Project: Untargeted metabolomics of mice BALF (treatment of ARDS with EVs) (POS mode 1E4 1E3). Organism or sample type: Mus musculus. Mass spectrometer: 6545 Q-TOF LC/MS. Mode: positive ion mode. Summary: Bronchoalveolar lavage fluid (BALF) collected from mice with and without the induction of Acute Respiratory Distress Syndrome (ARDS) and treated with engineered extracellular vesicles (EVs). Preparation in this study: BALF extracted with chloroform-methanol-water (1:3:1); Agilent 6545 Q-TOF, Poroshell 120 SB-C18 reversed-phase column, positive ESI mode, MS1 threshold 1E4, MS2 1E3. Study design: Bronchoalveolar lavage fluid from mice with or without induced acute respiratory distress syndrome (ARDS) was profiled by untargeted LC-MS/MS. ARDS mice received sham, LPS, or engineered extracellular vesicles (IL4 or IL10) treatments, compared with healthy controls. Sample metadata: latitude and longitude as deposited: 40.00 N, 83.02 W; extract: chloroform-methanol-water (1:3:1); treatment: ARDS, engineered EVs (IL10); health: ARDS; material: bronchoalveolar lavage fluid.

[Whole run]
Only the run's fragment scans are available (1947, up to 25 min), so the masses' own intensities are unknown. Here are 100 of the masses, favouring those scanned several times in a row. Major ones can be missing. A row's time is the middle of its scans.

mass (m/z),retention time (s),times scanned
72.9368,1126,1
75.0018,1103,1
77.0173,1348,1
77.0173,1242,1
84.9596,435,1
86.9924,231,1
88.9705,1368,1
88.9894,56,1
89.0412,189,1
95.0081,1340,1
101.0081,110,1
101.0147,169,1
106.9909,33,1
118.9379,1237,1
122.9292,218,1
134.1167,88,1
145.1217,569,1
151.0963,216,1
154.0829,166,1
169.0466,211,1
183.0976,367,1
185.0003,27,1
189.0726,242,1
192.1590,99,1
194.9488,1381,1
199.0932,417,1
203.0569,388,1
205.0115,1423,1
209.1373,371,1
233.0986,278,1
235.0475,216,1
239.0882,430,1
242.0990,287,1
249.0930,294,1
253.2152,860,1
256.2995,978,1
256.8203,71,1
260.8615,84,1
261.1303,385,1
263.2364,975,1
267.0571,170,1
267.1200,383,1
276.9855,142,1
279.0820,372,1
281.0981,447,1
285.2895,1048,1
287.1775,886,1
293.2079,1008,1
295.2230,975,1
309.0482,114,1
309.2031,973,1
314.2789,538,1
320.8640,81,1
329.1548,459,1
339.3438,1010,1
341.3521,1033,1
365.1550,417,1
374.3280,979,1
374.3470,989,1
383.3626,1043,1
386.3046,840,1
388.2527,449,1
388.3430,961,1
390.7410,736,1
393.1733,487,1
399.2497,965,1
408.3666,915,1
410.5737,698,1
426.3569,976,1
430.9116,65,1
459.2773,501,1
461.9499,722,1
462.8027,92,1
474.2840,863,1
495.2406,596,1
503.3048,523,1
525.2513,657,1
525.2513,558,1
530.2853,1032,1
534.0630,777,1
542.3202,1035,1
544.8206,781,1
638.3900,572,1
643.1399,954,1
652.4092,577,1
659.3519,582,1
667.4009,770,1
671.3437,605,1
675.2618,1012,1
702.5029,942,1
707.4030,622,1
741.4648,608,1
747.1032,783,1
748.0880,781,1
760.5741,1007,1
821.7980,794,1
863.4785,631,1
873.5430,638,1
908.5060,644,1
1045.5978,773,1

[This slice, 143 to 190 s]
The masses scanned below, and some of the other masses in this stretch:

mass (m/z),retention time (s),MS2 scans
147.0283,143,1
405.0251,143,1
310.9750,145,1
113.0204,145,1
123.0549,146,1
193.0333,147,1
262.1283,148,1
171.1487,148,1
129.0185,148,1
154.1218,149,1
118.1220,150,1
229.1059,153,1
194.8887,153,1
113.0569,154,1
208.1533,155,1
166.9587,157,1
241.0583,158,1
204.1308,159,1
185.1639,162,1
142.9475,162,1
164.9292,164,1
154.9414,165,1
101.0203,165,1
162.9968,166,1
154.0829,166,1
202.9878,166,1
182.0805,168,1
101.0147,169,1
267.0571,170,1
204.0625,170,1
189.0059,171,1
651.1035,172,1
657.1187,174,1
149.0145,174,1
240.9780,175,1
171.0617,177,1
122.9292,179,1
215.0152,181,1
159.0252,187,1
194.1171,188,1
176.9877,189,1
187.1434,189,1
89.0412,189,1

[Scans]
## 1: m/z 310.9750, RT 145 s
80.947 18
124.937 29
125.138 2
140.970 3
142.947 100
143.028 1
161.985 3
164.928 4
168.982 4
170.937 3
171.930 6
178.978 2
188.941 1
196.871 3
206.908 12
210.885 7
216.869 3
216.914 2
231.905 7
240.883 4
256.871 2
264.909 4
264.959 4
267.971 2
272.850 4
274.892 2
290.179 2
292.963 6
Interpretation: Likely inorganic or metal-containing ion. (p = 0.65)

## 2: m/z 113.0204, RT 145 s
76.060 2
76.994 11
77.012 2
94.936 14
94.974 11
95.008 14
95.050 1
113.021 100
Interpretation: Best ion formula, uncertain: C3H6NaO3+.

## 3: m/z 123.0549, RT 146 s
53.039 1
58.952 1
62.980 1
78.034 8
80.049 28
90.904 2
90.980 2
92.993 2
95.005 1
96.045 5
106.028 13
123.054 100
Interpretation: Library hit: Nicotinamide; C6H6N2O; [M+H]+; N=C(O)c1cccnc1.

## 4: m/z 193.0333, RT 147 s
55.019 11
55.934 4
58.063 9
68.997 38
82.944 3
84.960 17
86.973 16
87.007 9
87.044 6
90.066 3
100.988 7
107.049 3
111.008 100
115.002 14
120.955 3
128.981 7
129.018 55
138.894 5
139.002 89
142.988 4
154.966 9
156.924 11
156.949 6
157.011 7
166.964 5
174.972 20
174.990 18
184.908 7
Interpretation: Neutral losses: 3 H2O to 139.002, CH2O2 + H2O to 129.018. Likely Citric acid, O=C(O)CC(O)(CC(=O)O)C(=O)O (C6H8O7, [M+H]+). (p = 0.82). Likely class: Carboxylic acids and derivatives.
Candidates for C6H8O7 [M+H]+, with the chance of each:
  Citric acid, O=C(O)CC(O)(CC(=O)O)C(=O)O, p=0.82
  none of these, p=0.18

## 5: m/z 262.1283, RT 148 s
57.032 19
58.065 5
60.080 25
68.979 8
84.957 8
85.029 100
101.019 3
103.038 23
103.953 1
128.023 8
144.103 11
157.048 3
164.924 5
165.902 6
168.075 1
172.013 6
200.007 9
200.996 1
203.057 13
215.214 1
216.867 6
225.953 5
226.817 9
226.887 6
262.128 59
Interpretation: Lipid: CAR 4:1;O2 (C11H19NO6, [M+H]+).

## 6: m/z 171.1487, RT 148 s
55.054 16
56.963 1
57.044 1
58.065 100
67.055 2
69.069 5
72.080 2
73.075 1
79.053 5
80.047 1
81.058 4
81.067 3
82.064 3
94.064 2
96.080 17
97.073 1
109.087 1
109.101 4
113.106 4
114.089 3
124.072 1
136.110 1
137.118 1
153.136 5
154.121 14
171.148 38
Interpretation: C9H19N2O+; most likely C9H18N2O as [M+H]+. No structure assigned. (p = 0.97).
Candidates for C9H18N2O [M+H]+, with the chance of each:
  CC1(C)CC(=NO)CC(C)(C)N1, p=0.38
  none of these, p=0.62

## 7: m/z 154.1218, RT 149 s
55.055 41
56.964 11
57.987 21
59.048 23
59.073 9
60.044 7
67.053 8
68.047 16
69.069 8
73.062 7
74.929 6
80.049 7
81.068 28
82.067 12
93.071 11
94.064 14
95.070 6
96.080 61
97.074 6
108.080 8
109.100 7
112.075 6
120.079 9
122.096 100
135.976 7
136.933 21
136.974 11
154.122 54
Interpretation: Appears at about the same time as scan 6, and together they fit one molecule, C9H18N2O, as [M+H]+ there and [M+H-NH3]+ here. That would make the ion C9H16NO+.
Candidates for C9H15NO [M+H]+, with the chance of each:
  Pseudopelletierine, CN1C2CCCC1CC(=O)C2, p=0.13
  supinidine methyl ether, COCC1=CCN2CCCC12, p=0.10
  COCC1CCN2CC=CC12 (in silico), p=0.03
  none of these, p=0.74

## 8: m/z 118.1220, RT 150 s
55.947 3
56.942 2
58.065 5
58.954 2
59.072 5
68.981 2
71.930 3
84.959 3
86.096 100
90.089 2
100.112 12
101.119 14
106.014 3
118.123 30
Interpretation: Composition C6H16NO+; not identified further. (p = 1.00).
Candidates for C6H15NO [M+H]+, with the chance of each:
  N,N-diethylethanamine oxide, CC[N+]([O-])(CC)CC, p=0.10
  none of these, p=0.90

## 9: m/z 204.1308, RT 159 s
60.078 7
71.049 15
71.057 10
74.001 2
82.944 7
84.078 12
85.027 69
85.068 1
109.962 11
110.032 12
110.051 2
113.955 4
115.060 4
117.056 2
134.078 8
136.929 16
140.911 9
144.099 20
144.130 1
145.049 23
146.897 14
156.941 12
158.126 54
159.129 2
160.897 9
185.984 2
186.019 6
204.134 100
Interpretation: Neutral losses: CH2O2 to 158.126.

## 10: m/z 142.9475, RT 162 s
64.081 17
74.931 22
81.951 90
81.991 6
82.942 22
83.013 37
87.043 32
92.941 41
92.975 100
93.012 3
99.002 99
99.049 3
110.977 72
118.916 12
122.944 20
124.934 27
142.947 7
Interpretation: Likely inorganic or metal-containing ion. (p = 0.65)

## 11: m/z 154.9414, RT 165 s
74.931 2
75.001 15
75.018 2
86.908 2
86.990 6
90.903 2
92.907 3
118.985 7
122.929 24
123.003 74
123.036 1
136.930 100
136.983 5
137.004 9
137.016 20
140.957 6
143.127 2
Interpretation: Likely inorganic or metal-containing ion. A better scan would help confirm this. (p = 0.78)

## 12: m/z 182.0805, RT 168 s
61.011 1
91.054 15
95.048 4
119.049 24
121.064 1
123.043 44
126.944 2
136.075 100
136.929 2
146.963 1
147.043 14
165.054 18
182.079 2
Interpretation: C9H11NO3, seen as [M+H]+. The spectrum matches Tyrosine, NC(Cc1ccc(O)cc1)C(=O)O (MSI level 2). (Organic acids and derivatives / Carboxylic acids and derivatives)

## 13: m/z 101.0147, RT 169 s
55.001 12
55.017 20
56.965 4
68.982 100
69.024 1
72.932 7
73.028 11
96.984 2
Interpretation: Likely inorganic or metal-containing ion. (p = 0.80)

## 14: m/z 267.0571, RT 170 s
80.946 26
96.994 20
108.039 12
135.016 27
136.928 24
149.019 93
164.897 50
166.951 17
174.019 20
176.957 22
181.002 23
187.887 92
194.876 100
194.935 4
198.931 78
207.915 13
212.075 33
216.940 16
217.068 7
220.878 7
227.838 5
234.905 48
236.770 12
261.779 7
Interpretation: Likely inorganic or metal-containing ion. (p = 0.65)

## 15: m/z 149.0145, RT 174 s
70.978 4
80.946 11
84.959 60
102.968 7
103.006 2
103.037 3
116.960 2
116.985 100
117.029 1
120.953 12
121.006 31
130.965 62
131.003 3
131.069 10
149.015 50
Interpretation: Likely inorganic or metal-containing ion. (p = 0.80)

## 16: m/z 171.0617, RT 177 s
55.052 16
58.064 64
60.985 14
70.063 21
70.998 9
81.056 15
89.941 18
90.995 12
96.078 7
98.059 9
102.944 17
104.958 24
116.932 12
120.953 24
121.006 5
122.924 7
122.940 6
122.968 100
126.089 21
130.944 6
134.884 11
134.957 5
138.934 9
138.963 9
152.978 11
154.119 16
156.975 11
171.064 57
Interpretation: Likely inorganic or metal-containing ion. A better scan would help confirm this. (p = 0.78)

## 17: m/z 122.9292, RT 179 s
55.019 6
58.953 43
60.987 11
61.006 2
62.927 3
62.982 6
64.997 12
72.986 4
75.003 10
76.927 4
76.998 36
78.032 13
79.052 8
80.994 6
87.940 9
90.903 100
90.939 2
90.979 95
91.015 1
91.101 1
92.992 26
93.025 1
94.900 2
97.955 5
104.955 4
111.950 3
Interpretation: Likely inorganic or metal-containing ion. (p = 0.80)

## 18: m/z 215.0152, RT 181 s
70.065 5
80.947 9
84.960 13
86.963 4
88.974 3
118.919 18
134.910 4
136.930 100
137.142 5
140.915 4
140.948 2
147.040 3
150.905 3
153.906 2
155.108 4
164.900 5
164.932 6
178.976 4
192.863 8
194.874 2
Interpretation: Likely inorganic or metal-containing ion. (p = 0.65)

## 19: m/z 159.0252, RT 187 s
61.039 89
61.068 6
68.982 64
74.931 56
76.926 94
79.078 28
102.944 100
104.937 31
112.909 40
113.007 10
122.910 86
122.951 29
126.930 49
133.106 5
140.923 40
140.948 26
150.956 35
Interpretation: Likely inorganic or metal-containing ion. (p = 0.65)

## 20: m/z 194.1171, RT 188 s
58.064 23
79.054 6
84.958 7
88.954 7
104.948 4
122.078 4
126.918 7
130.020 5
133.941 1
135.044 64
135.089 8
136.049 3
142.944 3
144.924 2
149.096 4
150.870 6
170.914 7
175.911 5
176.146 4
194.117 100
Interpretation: C11H16NO2+; most likely C11H15NO2 as [M+H]+. No structure assigned. (p = 0.91).
Candidates for C11H15NO2 [M+H]+, with the chance of each:
  1,3-Benzodioxolylbutanamine, CCC(N)Cc1ccc2c(c1)OCO2, p=0.16
  CC(N)CCc1ccc2cc1OCO2, p=0.07
  CNC(C)Cc1cccc(C(=O)O)c1 (in silico), p=0.04
  none of these, p=0.73

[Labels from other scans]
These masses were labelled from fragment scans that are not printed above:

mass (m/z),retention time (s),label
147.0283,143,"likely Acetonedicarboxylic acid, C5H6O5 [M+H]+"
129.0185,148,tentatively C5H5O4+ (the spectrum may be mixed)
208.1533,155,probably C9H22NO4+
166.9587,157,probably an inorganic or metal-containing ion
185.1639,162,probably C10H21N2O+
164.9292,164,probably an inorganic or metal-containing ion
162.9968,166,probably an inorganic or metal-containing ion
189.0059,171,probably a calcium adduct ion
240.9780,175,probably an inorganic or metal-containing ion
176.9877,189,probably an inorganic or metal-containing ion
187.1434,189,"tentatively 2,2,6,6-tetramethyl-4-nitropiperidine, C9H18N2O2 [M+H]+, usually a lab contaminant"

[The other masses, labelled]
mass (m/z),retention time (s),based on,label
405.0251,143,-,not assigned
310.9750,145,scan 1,probably an inorganic or metal-containing ion
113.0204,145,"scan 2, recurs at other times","tentatively C3H6NaO3+ (perhaps background, or a peak's tail)"
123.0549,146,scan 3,"putatively Nicotinamide, C6H6N2O [M+H]+"
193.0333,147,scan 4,"likely Citric acid, C6H8O7 [M+H]+"
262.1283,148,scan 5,"CAR 4:1;O2, C11H19NO6 [M+H]+"
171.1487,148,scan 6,probably C9H18N2O [M+H]+
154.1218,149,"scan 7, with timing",probably [M+H-NH3]+ of the molecule that gives 171.1487 (C9H18N2O)
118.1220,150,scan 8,C6H16NO+
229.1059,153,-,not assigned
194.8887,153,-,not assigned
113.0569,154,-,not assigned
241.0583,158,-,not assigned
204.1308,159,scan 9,not assigned
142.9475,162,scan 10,probably an inorganic or metal-containing ion
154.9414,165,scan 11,probably an inorganic or metal-containing ion
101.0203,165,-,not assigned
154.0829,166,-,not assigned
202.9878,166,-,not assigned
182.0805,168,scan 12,"putatively Tyrosine, C9H11NO3 [M+H]+"
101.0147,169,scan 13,probably an inorganic or metal-containing ion
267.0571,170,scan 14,probably an inorganic or metal-containing ion
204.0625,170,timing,probably [M+Na]+ of the molecule that gives 182.0805 (putatively Tyrosine)
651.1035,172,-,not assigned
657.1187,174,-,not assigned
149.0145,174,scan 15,probably an inorganic or metal-containing ion
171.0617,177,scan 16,probably an inorganic or metal-containing ion
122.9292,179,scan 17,probably an inorganic or metal-containing ion
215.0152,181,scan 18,probably an inorganic or metal-containing ion
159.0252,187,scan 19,probably an inorganic or metal-containing ion
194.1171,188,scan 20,probably C11H15NO2 [M+H]+
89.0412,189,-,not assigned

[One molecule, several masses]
- At 148 s, 2 masses probably come from one molecule, C9H18N2O: 171.1487 [M+H]+ and 154.1218 [M+H-NH3]+.
- At 168 s, 2 masses probably come from one molecule, putatively Tyrosine (C9H11NO3): 182.0805 [M+H]+ and 204.0625 [M+Na]+.